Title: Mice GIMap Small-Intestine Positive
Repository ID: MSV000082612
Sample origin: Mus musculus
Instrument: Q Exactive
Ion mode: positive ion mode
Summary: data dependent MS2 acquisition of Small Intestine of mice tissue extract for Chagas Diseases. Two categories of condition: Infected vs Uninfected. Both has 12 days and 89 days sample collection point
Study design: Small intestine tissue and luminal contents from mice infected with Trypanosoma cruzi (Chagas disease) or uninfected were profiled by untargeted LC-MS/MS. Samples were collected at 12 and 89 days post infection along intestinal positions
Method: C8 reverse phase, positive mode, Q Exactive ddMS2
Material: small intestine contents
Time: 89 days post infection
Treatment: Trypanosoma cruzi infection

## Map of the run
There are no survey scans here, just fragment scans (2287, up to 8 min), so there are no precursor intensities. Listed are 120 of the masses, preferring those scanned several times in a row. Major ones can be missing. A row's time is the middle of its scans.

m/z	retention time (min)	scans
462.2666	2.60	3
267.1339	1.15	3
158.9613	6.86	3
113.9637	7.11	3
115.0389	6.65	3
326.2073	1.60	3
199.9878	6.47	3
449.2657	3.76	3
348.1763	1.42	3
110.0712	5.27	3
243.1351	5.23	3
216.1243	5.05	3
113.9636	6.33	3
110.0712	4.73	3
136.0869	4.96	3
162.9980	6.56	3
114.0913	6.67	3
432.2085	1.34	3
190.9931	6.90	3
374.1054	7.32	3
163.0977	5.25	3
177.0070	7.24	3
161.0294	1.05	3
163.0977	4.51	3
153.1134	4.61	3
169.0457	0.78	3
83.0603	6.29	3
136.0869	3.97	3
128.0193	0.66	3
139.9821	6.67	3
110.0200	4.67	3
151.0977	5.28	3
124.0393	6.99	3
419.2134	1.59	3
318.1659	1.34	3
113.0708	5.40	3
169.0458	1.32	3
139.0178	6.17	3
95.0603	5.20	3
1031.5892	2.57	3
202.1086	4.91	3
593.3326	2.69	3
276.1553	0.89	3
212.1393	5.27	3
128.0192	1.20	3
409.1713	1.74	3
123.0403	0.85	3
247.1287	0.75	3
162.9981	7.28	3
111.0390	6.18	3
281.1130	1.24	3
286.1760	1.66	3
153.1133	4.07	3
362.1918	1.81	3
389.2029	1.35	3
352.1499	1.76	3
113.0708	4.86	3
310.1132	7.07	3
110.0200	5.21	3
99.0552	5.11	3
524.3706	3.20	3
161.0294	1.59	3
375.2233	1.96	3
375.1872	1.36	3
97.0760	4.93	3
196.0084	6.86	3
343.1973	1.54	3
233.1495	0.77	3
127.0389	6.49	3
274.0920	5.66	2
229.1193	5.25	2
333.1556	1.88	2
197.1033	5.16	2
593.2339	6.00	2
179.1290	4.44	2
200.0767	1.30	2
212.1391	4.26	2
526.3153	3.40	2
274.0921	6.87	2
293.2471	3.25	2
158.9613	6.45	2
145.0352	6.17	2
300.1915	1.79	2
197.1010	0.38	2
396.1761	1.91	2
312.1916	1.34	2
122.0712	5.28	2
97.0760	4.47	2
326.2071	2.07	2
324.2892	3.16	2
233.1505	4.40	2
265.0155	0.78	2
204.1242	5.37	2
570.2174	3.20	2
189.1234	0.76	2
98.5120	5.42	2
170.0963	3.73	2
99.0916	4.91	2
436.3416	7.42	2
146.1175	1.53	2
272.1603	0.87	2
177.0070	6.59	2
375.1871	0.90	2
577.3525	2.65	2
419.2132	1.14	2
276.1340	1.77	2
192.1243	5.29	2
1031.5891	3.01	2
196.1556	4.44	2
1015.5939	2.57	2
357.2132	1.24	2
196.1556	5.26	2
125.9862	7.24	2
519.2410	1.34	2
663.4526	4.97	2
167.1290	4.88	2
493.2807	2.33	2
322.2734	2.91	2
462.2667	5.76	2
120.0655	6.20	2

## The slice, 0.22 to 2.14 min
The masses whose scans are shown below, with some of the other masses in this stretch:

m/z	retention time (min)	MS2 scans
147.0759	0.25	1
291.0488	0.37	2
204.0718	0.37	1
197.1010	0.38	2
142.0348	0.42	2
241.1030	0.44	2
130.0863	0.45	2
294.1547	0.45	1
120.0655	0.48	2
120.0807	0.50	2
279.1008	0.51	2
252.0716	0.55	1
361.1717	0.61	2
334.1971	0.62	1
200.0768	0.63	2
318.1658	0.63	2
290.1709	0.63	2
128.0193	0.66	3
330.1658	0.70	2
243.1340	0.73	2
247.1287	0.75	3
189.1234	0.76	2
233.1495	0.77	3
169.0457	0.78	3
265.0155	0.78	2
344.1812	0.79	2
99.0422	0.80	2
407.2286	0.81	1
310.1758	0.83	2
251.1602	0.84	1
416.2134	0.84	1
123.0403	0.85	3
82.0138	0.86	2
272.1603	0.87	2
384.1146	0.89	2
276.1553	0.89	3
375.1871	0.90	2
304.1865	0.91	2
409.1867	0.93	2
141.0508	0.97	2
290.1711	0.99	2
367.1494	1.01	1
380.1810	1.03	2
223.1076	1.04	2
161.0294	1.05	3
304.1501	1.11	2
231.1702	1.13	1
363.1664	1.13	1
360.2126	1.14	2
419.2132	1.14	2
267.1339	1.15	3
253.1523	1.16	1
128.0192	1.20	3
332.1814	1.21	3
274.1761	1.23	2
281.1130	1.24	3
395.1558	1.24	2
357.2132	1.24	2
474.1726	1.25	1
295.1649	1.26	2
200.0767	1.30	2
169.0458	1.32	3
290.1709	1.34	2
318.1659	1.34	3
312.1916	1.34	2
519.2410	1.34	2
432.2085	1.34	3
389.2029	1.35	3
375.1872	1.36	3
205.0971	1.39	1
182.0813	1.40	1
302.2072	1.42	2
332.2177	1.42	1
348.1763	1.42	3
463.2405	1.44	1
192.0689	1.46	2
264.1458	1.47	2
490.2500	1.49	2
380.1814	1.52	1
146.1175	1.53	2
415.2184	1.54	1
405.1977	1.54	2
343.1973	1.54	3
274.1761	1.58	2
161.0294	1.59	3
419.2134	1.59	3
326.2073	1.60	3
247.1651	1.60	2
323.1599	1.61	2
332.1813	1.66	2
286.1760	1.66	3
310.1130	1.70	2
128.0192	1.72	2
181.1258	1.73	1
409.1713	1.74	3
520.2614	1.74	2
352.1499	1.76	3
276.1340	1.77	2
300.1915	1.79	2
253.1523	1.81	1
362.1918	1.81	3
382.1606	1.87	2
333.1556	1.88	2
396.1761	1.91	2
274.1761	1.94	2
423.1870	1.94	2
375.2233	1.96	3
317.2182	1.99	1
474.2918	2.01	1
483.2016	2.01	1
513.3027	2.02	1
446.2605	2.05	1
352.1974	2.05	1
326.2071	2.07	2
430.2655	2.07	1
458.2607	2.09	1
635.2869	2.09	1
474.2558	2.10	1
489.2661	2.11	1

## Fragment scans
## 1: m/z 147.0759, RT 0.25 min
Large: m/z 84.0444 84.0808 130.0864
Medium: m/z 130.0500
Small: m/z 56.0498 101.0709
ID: The ion is C5H11N2O3+.

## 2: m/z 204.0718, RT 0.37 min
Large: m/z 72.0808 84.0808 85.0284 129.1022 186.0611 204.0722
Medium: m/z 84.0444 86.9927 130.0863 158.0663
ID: Mass differences fit H2O to 186.0611, CH2O2 to 158.0663.

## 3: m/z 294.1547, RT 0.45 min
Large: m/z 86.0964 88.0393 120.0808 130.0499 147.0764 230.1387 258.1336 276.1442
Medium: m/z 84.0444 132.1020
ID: Likely formula C12H23NO7 ([M+H]+, ion C12H24NO7+).
Chance of each structure for C12H23NO7 [M+H]+: 0.07 CC(C)CC(NC(C=O)C(O)C(O)C(O)CO)C(=O)O | 0.06 CC(C)CC(NCC(=O)C(O)C(O)C(O)CO)C(=O)O | 0.87 something else
Peak formulas, by exact mass: 84.0444 = C4H6NO+ | 86.0964 = C5H12N+ | 88.0393 = C3H6NO2+ | 120.0808 = C8H10N+ | 130.0499 = C5H8NO3+ | 132.1020 = C6H14NO2+ | 230.1387 = C11H20NO4+ loss of CH2O2 + H2O | 258.1336 = C12H20NO5+ loss of 2 H2O | 276.1442 = C12H22NO6+ loss of H2O

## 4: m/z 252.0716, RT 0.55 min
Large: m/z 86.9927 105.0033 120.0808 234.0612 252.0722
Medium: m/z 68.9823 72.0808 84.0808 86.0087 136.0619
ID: Mass differences fit H2O to 234.0612. Small ions: 136.0619 C5H6N5+.

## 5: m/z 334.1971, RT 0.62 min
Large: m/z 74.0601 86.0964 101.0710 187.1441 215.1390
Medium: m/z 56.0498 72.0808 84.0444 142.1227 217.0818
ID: Likely formula C14H27N3O6 ([M+H]+, ion C14H28N3O6+).
Chance of each structure for C14H27N3O6 [M+H]+: 0.18 Ile-Thr-Thr, CCC(C)C(N)C(=O)NC(C(=O)NC(C(=O)O)C(C)O)C(C)O | 0.82 something else
Peak formulas, by exact mass: 56.0498 = C3H6N+ | 72.0808 = C4H10N+ | 74.0601 = C3H8NO+ | 84.0444 = C4H6NO+ | 86.0964 = C5H12N+ | 101.0710 = C4H9N2O+ | 142.1227 = C8H16NO+ | 187.1441 = C9H19N2O2+ | 215.1390 = C10H19N2O3+ | 217.0818 = C8H13N2O5+

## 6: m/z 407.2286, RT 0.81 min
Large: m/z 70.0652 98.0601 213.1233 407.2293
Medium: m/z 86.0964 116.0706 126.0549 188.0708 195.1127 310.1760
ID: Likely formula C20H30N4O5 ([M+H]+, ion C20H31N4O5+).
Chance of each structure for C20H30N4O5 [M+H]+: 0.22 O=C(O)C1CCCN1C(=O)C1CCCN1C(=O)C1CCCN1C(=O)C1CCCN1 (in silico) | 0.03 O=C(OC(=O)C1CCCN1C(=O)C1CCCN1)C1CCCN1C(=O)C1CCCN1 | 0.75 something else
Peak formulas, by exact mass: 70.0652 = C4H8N+ | 86.0964 = C5H12N+ | 98.0601 = C5H8NO+ | 116.0706 = C5H10NO2+ | 126.0549 = C6H8NO2+ | 188.0708 = C11H10NO2+ | 195.1127 = C10H15N2O2+ | 213.1233 = C10H17N2O3+ | 310.1760 = C15H24N3O4+ loss of C5H7NO | 407.2293 = C20H31N4O5+ (precursor)

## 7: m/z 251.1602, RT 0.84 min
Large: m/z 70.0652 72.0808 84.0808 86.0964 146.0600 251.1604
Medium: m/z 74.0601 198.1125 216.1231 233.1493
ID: Ion formula probably C10H23N2O5+.
Peak formulas, by exact mass: 70.0652 = C4H8N+ | 72.0808 = C4H10N+ | 74.0601 = C3H8NO+ | 84.0808 = C5H10N+ | 86.0964 = C5H12N+ | 198.1125 = C10H16NO3+ loss of 2 H2O + NH3 | 216.1231 = C10H18NO4+ loss of H2O + NH3 | 233.1493 = C10H21N2O4+ loss of H2O | 251.1604 = C10H23N2O5+ (precursor)

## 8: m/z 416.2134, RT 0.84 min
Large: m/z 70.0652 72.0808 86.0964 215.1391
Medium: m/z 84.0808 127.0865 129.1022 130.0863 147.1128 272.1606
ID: Likely formula C17H29N5O7 ([M+H]+, ion C17H30N5O7+).
Chance of each structure for C17H29N5O7 [M+H]+: 0.17 CC(C)C(NC(=O)C1CCCN1C(=O)CNC(=O)CNC(=O)C(N)CO)C(=O)O (in silico) | 0.05 CC(C)C(NC(=O)C1CCCN1C(=O)CNC(=O)C(CO)NC(=O)CN)C(=O)O (in silico) | 0.78 something else
Peak formulas, by exact mass: 70.0652 = C4H8N+ | 72.0808 = C4H10N+ | 84.0808 = C5H10N+ | 86.0964 = C5H12N+ | 127.0865 = C6H11N2O+ | 129.1022 = C6H13N2O+ | 130.0863 = C6H12NO2+ | 147.1128 = C6H15N2O2+ | 215.1391 = C10H19N2O3+ | 272.1606 = C12H22N3O4+

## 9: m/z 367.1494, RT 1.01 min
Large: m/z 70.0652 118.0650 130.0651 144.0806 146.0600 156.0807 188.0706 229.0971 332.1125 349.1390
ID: Level 3: C17H22N2O7 | [M+H]+ | 1-beta-D-Glucopyranosyl-L-tryptophan or isomer | NC(Cc1cn(C2OC(CO)C(O)C(O)C2O)c2ccccc12)C(=O)O.
Peak formulas, by exact mass: 118.0650 = C8H8N+ | 130.0651 = C9H8N+ | 144.0806 = C10H10N+ | 146.0600 = C9H8NO+ | 156.0807 = C11H10N+ | 188.0706 = C11H10NO2+ | 229.0971 = C13H13N2O2+ | 332.1125 = C17H18NO6+ loss of H2O + NH3

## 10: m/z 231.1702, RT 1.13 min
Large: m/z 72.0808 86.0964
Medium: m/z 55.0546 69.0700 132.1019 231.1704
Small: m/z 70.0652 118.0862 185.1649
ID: Tentatively ValylIsoleucine, CCC(C)C(NC(=O)C(N)C(C)C)C(=O)O or a related isomer (C11H22N2O3, [M+H]+).
Peak formulas, by exact mass: 55.0546 = C4H7+ | 69.0700 = C5H9+ | 72.0808 = C4H10N+ | 86.0964 = C5H12N+ | 132.1019 = C6H14NO2+ loss of C5H9NO | 231.1704 = C11H23N2O3+ (precursor)

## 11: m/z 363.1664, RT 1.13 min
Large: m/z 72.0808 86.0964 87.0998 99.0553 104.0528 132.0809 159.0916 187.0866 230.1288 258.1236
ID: Ion formula probably C17H23N4O5+.
Chance of each structure for C17H22N4O5 [M+H]+: 0.15 CC(N)C(=O)NC(Cc1c[nH]c2ccccc12)C(=O)NC(CO)C(=O)O | 0.03 CC(NC(=O)C(N)Cc1c[nH]c2ccccc12)C(=O)NC(CO)C(=O)O | 0.82 something else
Peak formulas, by exact mass: 72.0808 = C4H10N+ | 86.0964 = C5H12N+ | 99.0553 = C4H7N2O+ | 132.0809 = C9H10N+ | 159.0916 = C10H11N2+ | 187.0866 = C11H11N2O+ | 230.1288 = C13H16N3O+ | 258.1236 = C14H16N3O2+

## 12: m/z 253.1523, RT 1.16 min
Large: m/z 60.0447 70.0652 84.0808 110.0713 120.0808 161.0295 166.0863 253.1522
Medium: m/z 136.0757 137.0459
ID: Elutes with scan 10, and the two masses fit one molecule, C11H22N2O3, as [M+H]+ there and [M+Na]+ here. The ion is then C11H22N2NaO3+.
Peak formulas, by exact mass: 60.0447 = C2H6NO+ | 70.0652 = C4H8N+ | 84.0808 = C5H10N+ | 120.0808 = C8H10N+ | 136.0757 = C8H10NO+ | 166.0863 = C9H12NO2+ | 253.1522 = C11H22N2NaO3+ (precursor)

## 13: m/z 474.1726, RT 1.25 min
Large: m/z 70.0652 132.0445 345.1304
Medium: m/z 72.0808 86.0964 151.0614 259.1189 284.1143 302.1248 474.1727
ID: Tentatively Folinic acid, Nc1nc(=O)c2c([nH]1)NCC(CNc1ccc(C(=O)NC(CCC(=O)O)C(=O)O)cc1)N2C=O or a related isomer (C20H23N7O7, [M+H]+).
Chance of each structure for C20H23N7O7 [M+H]+: 0.34 Folinic acid, Nc1nc(=O)c2c([nH]1)NCC(CNc1ccc(C(=O)NC(CCC(=O)O)C(=O)O)cc1)N2C=O | 0.66 something else
Peak formulas, by exact mass: 70.0652 = C4H8N+ | 72.0808 = C4H10N+ | 86.0964 = C5H12N+ | 132.0445 = C8H6NO+ | 151.0614 = C6H7N4O+ | 259.1189 = C13H15N4O2+ | 284.1143 = C14H14N5O2+ | 302.1248 = C14H16N5O3+ | 345.1304 = C15H17N6O4+ | 474.1727 = C20H24N7O7+ (precursor)

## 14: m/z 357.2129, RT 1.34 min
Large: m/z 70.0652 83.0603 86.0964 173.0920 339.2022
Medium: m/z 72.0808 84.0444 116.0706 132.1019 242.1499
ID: Likely formula C16H28N4O5 ([M+H]+, ion C16H29N4O5+).
Chance of each structure for C16H28N4O5 [M+H]+: 0.11 Gln-Pro-Ile, CCC(C)C(NC(=O)C1CCCN1C(=O)C(N)CCC(N)=O)C(=O)O | 0.06 Gln-Ile-Pro, CCC(C)C(NC(=O)C(N)CCC(N)=O)C(=O)N1CCCC1C(=O)O | 0.83 something else
Peak formulas, by exact mass: 70.0652 = C4H8N+ | 72.0808 = C4H10N+ | 83.0603 = C4H7N2+ | 84.0444 = C4H6NO+ | 86.0964 = C5H12N+ | 116.0706 = C5H10NO2+ | 132.1019 = C6H14NO2+ | 173.0920 = C7H13N2O3+ | 242.1499 = C11H20N3O3+ | 339.2022 = C16H27N4O4+ loss of H2O

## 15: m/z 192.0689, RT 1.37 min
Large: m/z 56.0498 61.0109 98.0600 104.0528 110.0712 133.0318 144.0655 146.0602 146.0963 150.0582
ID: Level 2: N-acetyl-dl-methionine | C7H13NO3S | [M+H]+ | C(=O)(O)C(CCSC)NC(C)=O.
Peak formulas, by exact mass: 56.0498 = C3H6N+ | 61.0109 = C2H5S+ | 98.0600 = C5H8NO+ loss of C2H6O2S | 104.0528 = C4H10NS+ loss of C3H4O3 | 133.0318 = C5H9O2S+ loss of C2H5NO | 144.0655 = C6H10NO3+ loss of CH4S | 150.0582 = C5H12NO2S+ loss of C2H2O

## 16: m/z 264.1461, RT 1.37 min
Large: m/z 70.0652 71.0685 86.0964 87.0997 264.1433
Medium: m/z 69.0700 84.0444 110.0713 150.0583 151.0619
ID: Small ions: 110.0713 C5H8N3+, 86.0964 C5H12N+, 84.0444 C4H6NO+, 70.0652 C4H8N+, 69.0700 C5H9+.

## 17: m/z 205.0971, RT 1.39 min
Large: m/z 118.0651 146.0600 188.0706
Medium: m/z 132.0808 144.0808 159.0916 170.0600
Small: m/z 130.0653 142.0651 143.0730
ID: Tryptophan, C11H12N2O2, [M+H]+, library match (level 2). SMILES NC(Cc1c[nH]c2ccccc12)C(=O)O The isomer O=C(O)CNCc1c[nH]c2ccccc12 fits about as well.
Peak formulas, by exact mass: 118.0651 = C8H8N+ loss of C3H5NO2 | 130.0653 = C9H8N+ loss of C2H5NO2 | 132.0808 = C9H10N+ loss of C2H3NO2 | 142.0651 = C10H8N+ loss of CH5NO2 | 144.0808 = C10H10N+ loss of CH3NO2 | 146.0600 = C9H8NO+ loss of C2H5NO | 159.0916 = C10H11N2+ loss of CH2O2 | 170.0600 = C11H8NO+ loss of H2O + NH3 | 188.0706 = C11H10NO2+ loss of NH3

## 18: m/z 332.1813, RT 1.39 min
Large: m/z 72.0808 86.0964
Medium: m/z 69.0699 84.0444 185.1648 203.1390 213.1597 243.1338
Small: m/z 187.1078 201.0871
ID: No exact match. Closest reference: gamma-Glutamyl-2-aminobutyric acid, CCC(NC(=O)CCC(N)C(=O)O)C(=O)O ([M+H]+ 233.1132), shifted by +99.0684 (+C5H9NO). (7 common, 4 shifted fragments) Formula C14H25N3O6, [M+H]+. The link is tentative.
Peak formulas, by exact mass: 69.0699 = C5H9+ | 72.0808 = C4H10N+ | 84.0444 = C4H6NO+ | 86.0964 = C5H12N+ | 185.1648 = C10H21N2O+ | 187.1078 = C8H15N2O3+

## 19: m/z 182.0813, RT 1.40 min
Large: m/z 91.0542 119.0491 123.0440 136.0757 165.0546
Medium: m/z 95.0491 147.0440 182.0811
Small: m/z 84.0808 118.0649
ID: C9H11NO3, seen as [M+H]+. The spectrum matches Tyrosine, NC(Cc1ccc(O)cc1)C(=O)O (MSI level 2).
Peak formulas, by exact mass: 91.0542 = C7H7+ loss of C2H5NO3 | 95.0491 = C6H7O+ loss of C3H5NO2 | 118.0649 = C8H8N+ loss of CH2O2 + H2O | 119.0491 = C8H7O+ loss of CH5NO2 | 123.0440 = C7H7O2+ loss of C2H5NO | 136.0757 = C8H10NO+ loss of CH2O2 | 147.0440 = C9H7O2+ loss of H2O + NH3 | 165.0546 = C9H9O3+ loss of NH3 | 182.0811 = C9H12NO3+ (precursor)

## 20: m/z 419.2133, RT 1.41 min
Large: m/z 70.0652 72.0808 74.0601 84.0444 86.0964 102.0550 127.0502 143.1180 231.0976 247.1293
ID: Likely formula C17H30N4O8 ([M+H]+, ion C17H31N4O8+).
Peak formulas, by exact mass: 70.0652 = C4H8N+ | 72.0808 = C4H10N+ | 74.0601 = C3H8NO+ | 84.0444 = C4H6NO+ | 86.0964 = C5H12N+ | 102.0550 = C4H8NO2+ | 127.0502 = C5H7N2O2+ | 143.1180 = C7H15N2O+ | 231.0976 = C9H15N2O5+ | 247.1293 = C10H19N2O5+

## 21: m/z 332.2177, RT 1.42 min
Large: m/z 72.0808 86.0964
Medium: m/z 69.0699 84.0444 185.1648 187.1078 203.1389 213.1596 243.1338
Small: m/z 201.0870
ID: Likely formula C15H29N3O5 ([M+H]+, ion C15H30N3O5+). Class: Polypeptides.
Chance of each structure for C15H29N3O5 [M+H]+: 0.09 Ile-Ile-Ser, CCC(C)C(N)C(=O)NC(C(=O)NC(CO)C(=O)O)C(C)CC | 0.08 Ile-Leu-Ser, CCC(C)C(N)C(=O)NC(CC(C)C)C(=O)NC(CO)C(=O)O | 0.07 Leu-Ile-Ser, CCC(C)C(NC(=O)C(N)CC(C)C)C(=O)NC(CO)C(=O)O | 0.05 Leu-Leu-Ser, CC(C)CC(N)C(=O)NC(CC(C)C)C(=O)NC(CO)C(=O)O | 0.71 something else
Peak formulas, by exact mass: 69.0699 = C5H9+ | 72.0808 = C4H10N+ | 84.0444 = C4H6NO+ | 86.0964 = C5H12N+ | 185.1648 = C10H21N2O+ | 187.1078 = C8H15N2O3+ | 203.1389 = C9H19N2O3+ | 213.1596 = C11H21N2O2+ | 243.1338 = C11H19N2O4+ loss of C4H11NO

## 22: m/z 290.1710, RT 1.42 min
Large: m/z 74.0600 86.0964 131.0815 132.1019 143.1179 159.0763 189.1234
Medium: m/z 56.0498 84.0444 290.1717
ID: Likely formula C12H23N3O5 ([M+H]+, ion C12H24N3O5+).
Chance of each structure for C12H23N3O5 [M+H]+: 0.29 Thr-Gly-Leu, CC(C)CC(NC(=O)CNC(=O)C(N)C(C)O)C(=O)O | 0.13 Thr-Gly-Ile, CCC(C)C(NC(=O)CNC(=O)C(N)C(C)O)C(=O)O | 0.58 something else
Peak formulas, by exact mass: 56.0498 = C3H6N+ | 74.0600 = C3H8NO+ | 84.0444 = C4H6NO+ | 86.0964 = C5H12N+ | 131.0815 = C5H11N2O2+ | 132.1019 = C6H14NO2+ | 143.1179 = C7H15N2O+ | 159.0763 = C6H11N2O3+ | 189.1234 = C8H17N2O3+ | 290.1717 = C12H24N3O5+ (precursor)

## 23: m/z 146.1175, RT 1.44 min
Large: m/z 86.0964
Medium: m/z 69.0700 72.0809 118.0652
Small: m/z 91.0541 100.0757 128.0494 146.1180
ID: The ion is C7H16NO2+.
Peak formulas, by exact mass: 69.0700 = C5H9+ loss of C2H7NO2 | 72.0809 = C4H10N+ loss of C3H6O2 | 86.0964 = C5H12N+ loss of C2H4O2 | 146.1180 = C7H16NO2+ (precursor)

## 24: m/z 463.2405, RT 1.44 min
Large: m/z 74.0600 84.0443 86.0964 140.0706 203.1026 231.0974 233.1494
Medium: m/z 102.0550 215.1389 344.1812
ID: Likely formula C19H34N4O9 ([M+H]+, ion C19H35N4O9+). Class: Polypeptides.
Chance of each structure for C19H34N4O9 [M+H]+: 0.08 CC(C)CC(NC(=O)C(CCC(=O)O)NC(=O)C(N)C(C)O)C(=O)NC(C(=O)O)C(C)O (in silico) | 0.04 CCC(C)C(NC(=O)C(CCC(=O)O)NC(=O)C(N)C(C)O)C(=O)NC(C(=O)O)C(C)O (in silico) | 0.88 something else
Peak formulas, by exact mass: 74.0600 = C3H8NO+ | 84.0443 = C4H6NO+ | 86.0964 = C5H12N+ | 102.0550 = C4H8NO2+ | 140.0706 = C7H10NO2+ | 203.1026 = C8H15N2O4+ | 215.1389 = C10H19N2O3+ | 231.0974 = C9H15N2O5+ | 233.1494 = C10H21N2O4+ | 344.1812 = C15H26N3O6+

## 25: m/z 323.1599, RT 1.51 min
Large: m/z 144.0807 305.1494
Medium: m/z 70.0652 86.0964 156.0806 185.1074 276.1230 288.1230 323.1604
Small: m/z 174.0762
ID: Likely formula C16H22N2O5 ([M+H]+, ion C16H23N2O5+).
Chance of each structure for C16H22N2O5 [M+H]+: 0.07 OCC1OC(O)C(NCCc2c[nH]c3ccccc23)C(O)C1O (in silico) | 0.06 NCCc1cn(C2OC(CO)C(O)C(O)C2O)c2ccccc12 | 0.03 OCC1OC(NCCc2c[nH]c3ccccc23)C(O)C(O)C1O (in silico) | 0.84 something else
Peak formulas, by exact mass: 70.0652 = C4H8N+ | 86.0964 = C5H12N+ | 144.0807 = C10H10N+ | 156.0806 = C11H10N+ | 174.0762 = C7H12NO4+ | 185.1074 = C12H13N2+ | 276.1230 = C15H18NO4+ loss of CH5NO | 288.1230 = C16H18NO4+ loss of H2O + NH3 | 305.1494 = C16H21N2O4+ loss of H2O | 323.1604 = C16H23N2O5+ (precursor)

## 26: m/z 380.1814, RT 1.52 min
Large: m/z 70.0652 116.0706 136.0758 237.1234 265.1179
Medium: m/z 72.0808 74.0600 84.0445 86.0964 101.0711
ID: Tentatively Thr-Tyr-Pro, CC(O)C(N)C(=O)NC(Cc1ccc(O)cc1)C(=O)N1CCCC1C(=O)O or a related isomer (C18H25N3O6, [M+H]+).
Chance of each structure for C18H25N3O6 [M+H]+: 0.18 Thr-Tyr-Pro, CC(O)C(N)C(=O)NC(Cc1ccc(O)cc1)C(=O)N1CCCC1C(=O)O | 0.07 Tyr-Thr-Pro, CC(O)C(NC(=O)C(N)Cc1ccc(O)cc1)C(=O)N1CCCC1C(=O)O | 0.75 something else
Peak formulas, by exact mass: 70.0652 = C4H8N+ | 72.0808 = C4H10N+ | 74.0600 = C3H8NO+ | 84.0445 = C4H6NO+ | 86.0964 = C5H12N+ | 101.0711 = C4H9N2O+ | 116.0706 = C5H10NO2+ | 136.0758 = C8H10NO+ | 237.1234 = C12H17N2O3+ | 265.1179 = C13H17N2O4+

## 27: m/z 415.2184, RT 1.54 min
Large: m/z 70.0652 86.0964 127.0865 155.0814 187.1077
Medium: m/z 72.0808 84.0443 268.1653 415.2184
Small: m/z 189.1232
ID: Likely formula C18H30N4O7 ([M+H]+, ion C18H31N4O7+).
Peak formulas, by exact mass: 70.0652 = C4H8N+ | 72.0808 = C4H10N+ | 84.0443 = C4H6NO+ | 86.0964 = C5H12N+ | 127.0865 = C6H11N2O+ | 155.0814 = C7H11N2O2+ | 187.1077 = C8H15N2O3+ | 189.1232 = C8H17N2O3+ | 268.1653 = C13H22N3O3+ | 415.2184 = C18H31N4O7+ (precursor)

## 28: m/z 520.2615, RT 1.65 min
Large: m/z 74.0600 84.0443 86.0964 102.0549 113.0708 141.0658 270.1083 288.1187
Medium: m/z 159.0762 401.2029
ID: Likely formula C21H37N5O10 ([M+H]+, ion C21H38N5O10+).
Chance of each structure for C21H37N5O10 [M+H]+: 0.14 CC(C)CC(NC(=O)C(CCC(=O)O)NC(=O)C(NC(=O)CN)C(C)O)C(=O)NC(C(=O)O)C(C)O (in silico) | 0.86 something else
Peak formulas, by exact mass: 74.0600 = C3H8NO+ | 84.0443 = C4H6NO+ | 86.0964 = C5H12N+ | 102.0549 = C4H8NO2+ | 113.0708 = C5H9N2O+ | 141.0658 = C6H9N2O2+ | 159.0762 = C6H11N2O3+ | 270.1083 = C11H16N3O5+ | 288.1187 = C11H18N3O6+ | 401.2029 = C17H29N4O7+

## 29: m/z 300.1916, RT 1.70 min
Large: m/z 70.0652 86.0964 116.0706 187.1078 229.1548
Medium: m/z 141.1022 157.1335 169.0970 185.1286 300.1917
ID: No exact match. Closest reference: diprotin A, CCC(C)C(N)C(=O)N1CCCC1C(=O)NC(C(=O)O)C(C)CC ([M+H]+ 342.2387), shifted by -42.0470 (-C3H6). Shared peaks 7, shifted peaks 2. Likely C14H25N3O4, observed as [M+H]+. The link is tentative.
Peak formulas, by exact mass: 70.0652 = C4H8N+ | 86.0964 = C5H12N+ | 116.0706 = C5H10NO2+ | 141.1022 = C7H13N2O+ | 169.0970 = C8H13N2O2+ | 187.1078 = C8H15N2O3+ | 229.1548 = C11H21N2O3+ loss of C3H5NO | 300.1917 = C14H26N3O4+ (precursor)

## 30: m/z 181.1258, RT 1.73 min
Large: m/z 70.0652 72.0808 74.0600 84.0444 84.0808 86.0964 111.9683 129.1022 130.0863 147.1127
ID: No confident match or formula.

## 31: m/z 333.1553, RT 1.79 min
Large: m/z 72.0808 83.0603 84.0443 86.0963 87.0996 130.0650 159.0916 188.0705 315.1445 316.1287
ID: Tentatively Glutaminyl-tryptophan, NC(=O)CCC(N)C(=O)NC(Cc1c[nH]c2ccccc12)C(=O)O or a related isomer (C16H20N4O4, [M+H]+).
Peak formulas, by exact mass: 72.0808 = C4H10N+ | 83.0603 = C4H7N2+ | 84.0443 = C4H6NO+ | 86.0963 = C5H12N+ | 130.0650 = C9H8N+ | 159.0916 = C10H11N2+ | 188.0705 = C11H10NO2+ | 315.1445 = C16H19N4O3+ loss of H2O | 316.1287 = C16H18N3O4+ loss of NH3

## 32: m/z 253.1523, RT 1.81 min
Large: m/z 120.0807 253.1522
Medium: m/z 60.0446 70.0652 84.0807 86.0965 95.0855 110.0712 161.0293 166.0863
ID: Ion formula probably C11H22N2NaO3+. Class: Carboxylic acids and derivatives.
Peak formulas, by exact mass: 60.0446 = C2H6NO+ | 70.0652 = C4H8N+ | 84.0807 = C5H10N+ | 86.0965 = C5H12N+ | 95.0855 = C7H11+ | 120.0807 = C8H10N+ | 166.0863 = C9H12NO2+ | 253.1522 = C11H22N2NaO3+ (precursor)

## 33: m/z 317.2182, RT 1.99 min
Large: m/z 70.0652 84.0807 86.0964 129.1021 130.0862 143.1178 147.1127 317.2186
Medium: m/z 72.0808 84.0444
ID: Likely formula C14H28N4O4 ([M+H]+, ion C14H29N4O4+).
Chance of each structure for C14H28N4O4 [M+H]+: 0.09 leucylglycyllysine, CC(C)CC(N)C(=O)NCC(=O)NC(CCCCN)C(=O)O | 0.07 isoleucylglycyllysine, CCC(C)C(N)C(=O)NCC(=O)NC(CCCCN)C(=O)O | 0.04 glycylisoleucyllysine, CCC(C)C(NC(=O)CN)C(=O)NC(CCCCN)C(=O)O | 0.80 something else
Peak formulas, by exact mass: 70.0652 = C4H8N+ | 72.0808 = C4H10N+ | 84.0444 = C4H6NO+ | 84.0807 = C5H10N+ | 86.0964 = C5H12N+ | 129.1021 = C6H13N2O+ | 130.0862 = C6H12NO2+ | 143.1178 = C7H15N2O+ | 147.1127 = C6H15N2O2+ | 317.2186 = C14H29N4O4+ (precursor)

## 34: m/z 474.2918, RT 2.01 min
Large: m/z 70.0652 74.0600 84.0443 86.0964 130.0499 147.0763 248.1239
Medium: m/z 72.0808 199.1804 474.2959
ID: Likely formula C21H39N5O7 ([M+H]+, ion C21H40N5O7+).
Chance of each structure for C21H39N5O7 [M+H]+: 0.07 CCC(C)C(N)C(=O)NC(C(=O)NC(C(=O)NC(CCC(N)=O)C(=O)O)C(C)O)C(C)CC (in silico) | 0.03 CCC(C)C(NC(=O)C(N)CC(C)C)C(=O)NC(C(=O)NC(CCC(N)=O)C(=O)O)C(C)O (in silico) | 0.03 CCC(C)C(N)C(=O)NC(CC(C)C)C(=O)NC(C(=O)NC(CCC(N)=O)C(=O)O)C(C)O (in silico) | 0.87 something else
Peak formulas, by exact mass: 70.0652 = C4H8N+ | 72.0808 = C4H10N+ | 74.0600 = C3H8NO+ | 84.0443 = C4H6NO+ | 86.0964 = C5H12N+ | 130.0499 = C5H8NO3+ | 147.0763 = C5H11N2O3+ | 199.1804 = C11H23N2O+ | 248.1239 = C9H18N3O5+ | 474.2959 = C21H40N5O7+ (precursor)

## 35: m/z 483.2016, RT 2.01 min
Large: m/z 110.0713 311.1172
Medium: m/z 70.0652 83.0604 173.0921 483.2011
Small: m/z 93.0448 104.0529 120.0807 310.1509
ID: Likely formula C20H30N6O6S ([M+H]+, ion C20H31N6O6S+). Class: Carboxylic acids and derivatives.
Chance of each structure for C20H30N6O6S [M+H]+: 0.23 CSCCC(NC(C)=O)C(=O)NC(Cc1cnc[nH]1)C(=O)N1CCCC1C(=O)NCC(=O)O (in silico) | 0.77 something else
Peak formulas, by exact mass: 70.0652 = C4H8N+ | 83.0604 = C4H7N2+ | 93.0448 = C5H5N2+ | 110.0713 = C5H8N3+ | 173.0921 = C7H13N2O3+ | 311.1172 = C13H19N4O3S+ | 483.2011 = C20H31N6O6S+ (precursor)

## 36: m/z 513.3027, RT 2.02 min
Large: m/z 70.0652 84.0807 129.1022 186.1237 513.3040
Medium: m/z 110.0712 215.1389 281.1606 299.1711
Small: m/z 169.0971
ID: The ion is C23H41N6O7+. This ion alone may not settle the call.
Peak formulas, by exact mass: 70.0652 = C4H8N+ | 84.0807 = C5H10N+ | 110.0712 = C5H8N3+ | 129.1022 = C6H13N2O+ | 169.0971 = C8H13N2O2+ | 186.1237 = C8H16N3O2+ | 215.1389 = C10H19N2O3+ | 281.1606 = C13H21N4O3+ | 299.1711 = C13H23N4O4+ | 513.3040 = C23H41N6O7+ (precursor)

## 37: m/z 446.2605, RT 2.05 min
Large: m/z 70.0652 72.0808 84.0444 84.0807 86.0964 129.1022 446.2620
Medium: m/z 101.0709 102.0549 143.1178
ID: The ion is C19H36N5O7+. This ion alone may not settle the call.
Peak formulas, by exact mass: 70.0652 = C4H8N+ | 72.0808 = C4H10N+ | 84.0444 = C4H6NO+ | 84.0807 = C5H10N+ | 86.0964 = C5H12N+ | 101.0709 = C4H9N2O+ | 102.0549 = C4H8NO2+ | 129.1022 = C6H13N2O+ | 143.1178 = C7H15N2O+ | 446.2620 = C19H36N5O7+ (precursor)

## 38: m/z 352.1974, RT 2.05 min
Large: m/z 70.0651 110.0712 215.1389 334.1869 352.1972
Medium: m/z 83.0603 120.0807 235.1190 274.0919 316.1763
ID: Likely formula C16H25N5O4 ([M+H]+, ion C16H26N5O4+).
Chance of each structure for C16H25N5O4 [M+H]+: 0.40 CC(C)C(NC(=O)C1CCCN1C(=O)C(N)Cc1cnc[nH]1)C(=O)O | 0.60 something else
Peak formulas, by exact mass: 70.0651 = C4H8N+ | 83.0603 = C4H7N2+ | 110.0712 = C5H8N3+ | 120.0807 = C8H10N+ | 215.1389 = C10H19N2O3+ | 235.1190 = C11H15N4O2+ | 316.1763 = C16H22N5O2+ loss of 2 H2O | 334.1869 = C16H24N5O3+ loss of H2O | 352.1972 = C16H26N5O4+ (precursor)

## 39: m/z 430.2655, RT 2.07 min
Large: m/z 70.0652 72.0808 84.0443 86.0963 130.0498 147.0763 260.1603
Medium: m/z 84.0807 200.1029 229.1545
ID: Likely formula C19H35N5O6 ([M+H]+, ion C19H36N5O6+).
Peak formulas, by exact mass: 70.0652 = C4H8N+ | 72.0808 = C4H10N+ | 84.0443 = C4H6NO+ | 84.0807 = C5H10N+ | 86.0963 = C5H12N+ | 130.0498 = C5H8NO3+ | 147.0763 = C5H11N2O3+ | 200.1029 = C8H14N3O3+ | 229.1545 = C11H21N2O3+ | 260.1603 = C11H22N3O4+

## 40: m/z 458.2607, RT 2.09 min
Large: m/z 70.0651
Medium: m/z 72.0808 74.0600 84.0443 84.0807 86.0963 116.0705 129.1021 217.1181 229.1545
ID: Likely formula C20H35N5O7 ([M+H]+, ion C20H36N5O7+). Class: Polypeptides.
Peak formulas, by exact mass: 70.0651 = C4H8N+ | 72.0808 = C4H10N+ | 74.0600 = C3H8NO+ | 84.0443 = C4H6NO+ | 84.0807 = C5H10N+ | 86.0963 = C5H12N+ | 116.0705 = C5H10NO2+ | 129.1021 = C6H13N2O+ | 217.1181 = C9H17N2O4+ | 229.1545 = C11H21N2O3+

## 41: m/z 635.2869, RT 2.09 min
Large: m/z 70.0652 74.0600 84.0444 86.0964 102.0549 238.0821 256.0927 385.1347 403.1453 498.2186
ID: Likely formula C25H42N6O13 ([M+H]+, ion C25H43N6O13+).
Peak formulas, by exact mass: 70.0652 = C4H8N+ | 74.0600 = C3H8NO+ | 84.0444 = C4H6NO+ | 86.0964 = C5H12N+ | 102.0549 = C4H8NO2+ | 238.0821 = C10H12N3O4+ | 256.0927 = C10H14N3O5+

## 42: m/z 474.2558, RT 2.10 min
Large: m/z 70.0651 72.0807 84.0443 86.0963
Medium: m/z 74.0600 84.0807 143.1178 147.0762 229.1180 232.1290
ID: Likely formula C20H35N5O8 ([M+H]+, ion C20H36N5O8+).
Peak formulas, by exact mass: 70.0651 = C4H8N+ | 72.0807 = C4H10N+ | 74.0600 = C3H8NO+ | 84.0443 = C4H6NO+ | 84.0807 = C5H10N+ | 86.0963 = C5H12N+ | 143.1178 = C7H15N2O+ | 147.0762 = C5H11N2O3+ | 229.1180 = C10H17N2O4+ | 232.1290 = C9H18N3O4+

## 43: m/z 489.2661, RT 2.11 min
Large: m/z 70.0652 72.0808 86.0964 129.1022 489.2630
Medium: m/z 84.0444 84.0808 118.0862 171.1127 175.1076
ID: Ion formula probably C20H37N6O8+. This ion alone may not settle the call.
Peak formulas, by exact mass: 70.0652 = C4H8N+ | 72.0808 = C4H10N+ | 84.0444 = C4H6NO+ | 84.0808 = C5H10N+ | 86.0964 = C5H12N+ | 118.0862 = C5H12NO2+ | 129.1022 = C6H13N2O+ | 171.1127 = C8H15N2O2+ | 175.1076 = C7H15N2O3+ | 489.2630 = C20H37N6O8+ (precursor)

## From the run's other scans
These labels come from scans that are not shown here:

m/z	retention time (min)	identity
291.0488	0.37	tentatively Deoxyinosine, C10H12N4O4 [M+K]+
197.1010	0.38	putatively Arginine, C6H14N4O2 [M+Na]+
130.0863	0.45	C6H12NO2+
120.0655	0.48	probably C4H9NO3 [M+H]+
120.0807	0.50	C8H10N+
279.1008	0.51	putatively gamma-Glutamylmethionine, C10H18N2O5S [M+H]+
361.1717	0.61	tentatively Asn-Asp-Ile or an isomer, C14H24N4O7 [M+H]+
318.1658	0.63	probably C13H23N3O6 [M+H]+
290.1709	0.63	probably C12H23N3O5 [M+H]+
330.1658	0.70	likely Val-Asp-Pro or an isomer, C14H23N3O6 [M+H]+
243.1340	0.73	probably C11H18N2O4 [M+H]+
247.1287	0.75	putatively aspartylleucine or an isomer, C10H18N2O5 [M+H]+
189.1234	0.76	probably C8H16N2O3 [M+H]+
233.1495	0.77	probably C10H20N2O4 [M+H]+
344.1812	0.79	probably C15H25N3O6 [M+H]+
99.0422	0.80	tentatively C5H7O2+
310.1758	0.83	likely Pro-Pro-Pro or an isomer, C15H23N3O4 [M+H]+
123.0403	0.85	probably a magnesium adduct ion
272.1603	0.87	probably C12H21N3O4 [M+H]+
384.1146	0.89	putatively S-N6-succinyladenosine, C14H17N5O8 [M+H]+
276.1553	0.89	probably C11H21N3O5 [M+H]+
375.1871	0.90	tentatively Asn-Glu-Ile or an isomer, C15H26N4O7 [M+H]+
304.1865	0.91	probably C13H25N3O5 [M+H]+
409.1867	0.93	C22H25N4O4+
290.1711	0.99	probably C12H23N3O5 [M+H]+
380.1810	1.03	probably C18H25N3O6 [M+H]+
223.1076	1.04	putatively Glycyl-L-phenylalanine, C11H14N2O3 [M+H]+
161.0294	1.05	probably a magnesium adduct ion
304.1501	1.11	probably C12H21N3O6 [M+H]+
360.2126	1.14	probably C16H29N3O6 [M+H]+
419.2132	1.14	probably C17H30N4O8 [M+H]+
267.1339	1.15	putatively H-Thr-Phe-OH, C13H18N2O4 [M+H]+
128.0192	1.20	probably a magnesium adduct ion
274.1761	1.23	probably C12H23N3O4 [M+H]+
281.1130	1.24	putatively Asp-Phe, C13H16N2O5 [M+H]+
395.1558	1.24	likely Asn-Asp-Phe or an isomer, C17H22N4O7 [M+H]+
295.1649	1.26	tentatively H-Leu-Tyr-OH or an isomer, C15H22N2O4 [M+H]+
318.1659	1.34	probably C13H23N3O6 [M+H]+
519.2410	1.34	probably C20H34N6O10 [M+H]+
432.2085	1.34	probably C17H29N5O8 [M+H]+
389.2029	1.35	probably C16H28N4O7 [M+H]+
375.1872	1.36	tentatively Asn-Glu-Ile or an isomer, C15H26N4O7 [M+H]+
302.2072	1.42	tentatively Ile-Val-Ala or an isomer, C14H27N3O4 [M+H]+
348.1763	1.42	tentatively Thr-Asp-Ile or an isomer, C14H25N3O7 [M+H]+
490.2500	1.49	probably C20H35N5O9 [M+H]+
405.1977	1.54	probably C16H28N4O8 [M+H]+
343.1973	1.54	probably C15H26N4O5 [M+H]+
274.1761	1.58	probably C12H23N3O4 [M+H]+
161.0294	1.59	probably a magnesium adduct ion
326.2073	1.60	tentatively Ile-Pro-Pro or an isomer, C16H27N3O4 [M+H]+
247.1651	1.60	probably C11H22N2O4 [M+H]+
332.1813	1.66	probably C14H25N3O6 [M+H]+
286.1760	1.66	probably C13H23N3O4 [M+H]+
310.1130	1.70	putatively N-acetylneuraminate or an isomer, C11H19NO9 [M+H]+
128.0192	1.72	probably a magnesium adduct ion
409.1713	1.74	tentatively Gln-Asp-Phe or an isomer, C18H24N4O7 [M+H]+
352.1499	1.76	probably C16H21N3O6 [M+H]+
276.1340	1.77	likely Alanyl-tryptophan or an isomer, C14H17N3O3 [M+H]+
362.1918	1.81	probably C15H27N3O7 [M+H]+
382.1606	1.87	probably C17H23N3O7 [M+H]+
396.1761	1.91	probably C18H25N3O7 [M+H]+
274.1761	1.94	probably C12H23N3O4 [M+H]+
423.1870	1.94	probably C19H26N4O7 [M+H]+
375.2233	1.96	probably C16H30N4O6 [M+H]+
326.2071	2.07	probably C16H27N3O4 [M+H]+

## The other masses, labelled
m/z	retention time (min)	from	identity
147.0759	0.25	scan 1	probably C5H11N2O3+
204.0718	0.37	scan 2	not assigned
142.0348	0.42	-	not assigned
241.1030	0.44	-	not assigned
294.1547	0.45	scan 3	probably C12H23NO7 [M+H]+
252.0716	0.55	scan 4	not assigned
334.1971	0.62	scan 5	probably C14H27N3O6 [M+H]+
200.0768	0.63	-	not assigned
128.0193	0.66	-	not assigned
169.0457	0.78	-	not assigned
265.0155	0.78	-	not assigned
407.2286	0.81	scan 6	probably C20H30N4O5 [M+H]+
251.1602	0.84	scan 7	tentatively C10H23N2O5+
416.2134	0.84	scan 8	probably C17H29N5O7 [M+H]+
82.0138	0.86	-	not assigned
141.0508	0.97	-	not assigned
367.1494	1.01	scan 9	tentatively 1-beta-D-Glucopyranosyl-L-tryptophan or an isomer, C17H22N2O7 [M+H]+
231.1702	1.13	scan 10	tentatively ValylIsoleucine or an isomer, C11H22N2O3 [M+H]+
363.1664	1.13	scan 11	tentatively C17H23N4O5+
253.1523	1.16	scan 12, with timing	probably [M+Na]+ of the molecule that gives 231.1702 (tentatively ValylIsoleucine or an isomer)
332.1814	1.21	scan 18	probably C14H25N3O6 [M+H]+
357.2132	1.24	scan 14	probably C16H28N4O5 [M+H]+
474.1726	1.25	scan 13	tentatively Folinic acid or an isomer, C20H23N7O7 [M+H]+
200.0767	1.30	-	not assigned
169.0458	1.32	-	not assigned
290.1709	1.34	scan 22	probably C12H23N3O5 [M+H]+
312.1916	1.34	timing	probably [M+NH4]+ of the molecule that gives 295.1649 (tentatively H-Leu-Tyr-OH or an isomer)
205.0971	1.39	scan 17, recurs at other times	putatively Tryptophan or an isomer, C11H12N2O2 [M+H]+ (perhaps background, or a peak's tail)
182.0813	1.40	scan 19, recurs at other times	putatively Tyrosine, C9H11NO3 [M+H]+ (perhaps background, or a peak's tail)
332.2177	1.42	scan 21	probably C15H29N3O5 [M+H]+
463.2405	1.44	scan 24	probably C19H34N4O9 [M+H]+
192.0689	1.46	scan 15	putatively N-acetyl-dl-methionine, C7H13NO3S [M+H]+
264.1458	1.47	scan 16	not assigned
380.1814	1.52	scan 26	tentatively Thr-Tyr-Pro or an isomer, C18H25N3O6 [M+H]+
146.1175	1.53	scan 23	C7H16NO2+
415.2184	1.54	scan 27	probably C18H30N4O7 [M+H]+
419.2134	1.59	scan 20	probably C17H30N4O8 [M+H]+
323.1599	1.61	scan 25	probably C16H22N2O5 [M+H]+
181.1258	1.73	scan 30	not assigned
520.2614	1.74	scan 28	probably C21H37N5O10 [M+H]+
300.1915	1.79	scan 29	probably C14H25N3O4 [M+H]+
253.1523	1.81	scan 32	tentatively C11H22N2NaO3+
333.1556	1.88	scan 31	tentatively Glutaminyl-tryptophan or an isomer, C16H20N4O4 [M+H]+
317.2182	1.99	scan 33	probably C14H28N4O4 [M+H]+
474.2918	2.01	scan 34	probably C21H39N5O7 [M+H]+
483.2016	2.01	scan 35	probably C20H30N6O6S [M+H]+
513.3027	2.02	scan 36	probably C23H41N6O7+
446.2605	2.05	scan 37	probably C19H36N5O7+
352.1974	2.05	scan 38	probably C16H25N5O4 [M+H]+
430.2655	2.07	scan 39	probably C19H35N5O6 [M+H]+
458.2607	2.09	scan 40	probably C20H35N5O7 [M+H]+
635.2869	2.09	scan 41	probably C25H42N6O13 [M+H]+
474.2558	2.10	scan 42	probably C20H35N5O8 [M+H]+
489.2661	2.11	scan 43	tentatively C20H37N6O8+

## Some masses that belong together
- At 1.13 min, 2 masses probably come from one molecule, tentatively ValylIsoleucine or an isomer (C11H22N2O3): 231.1702 [M+H]+ and 253.1523 [M+Na]+.
- At 1.26 min, 2 masses probably come from one molecule, tentatively H-Leu-Tyr-OH or an isomer (C15H22N2O4): 295.1649 [M+H]+ and 312.1916 [M+NH4]+.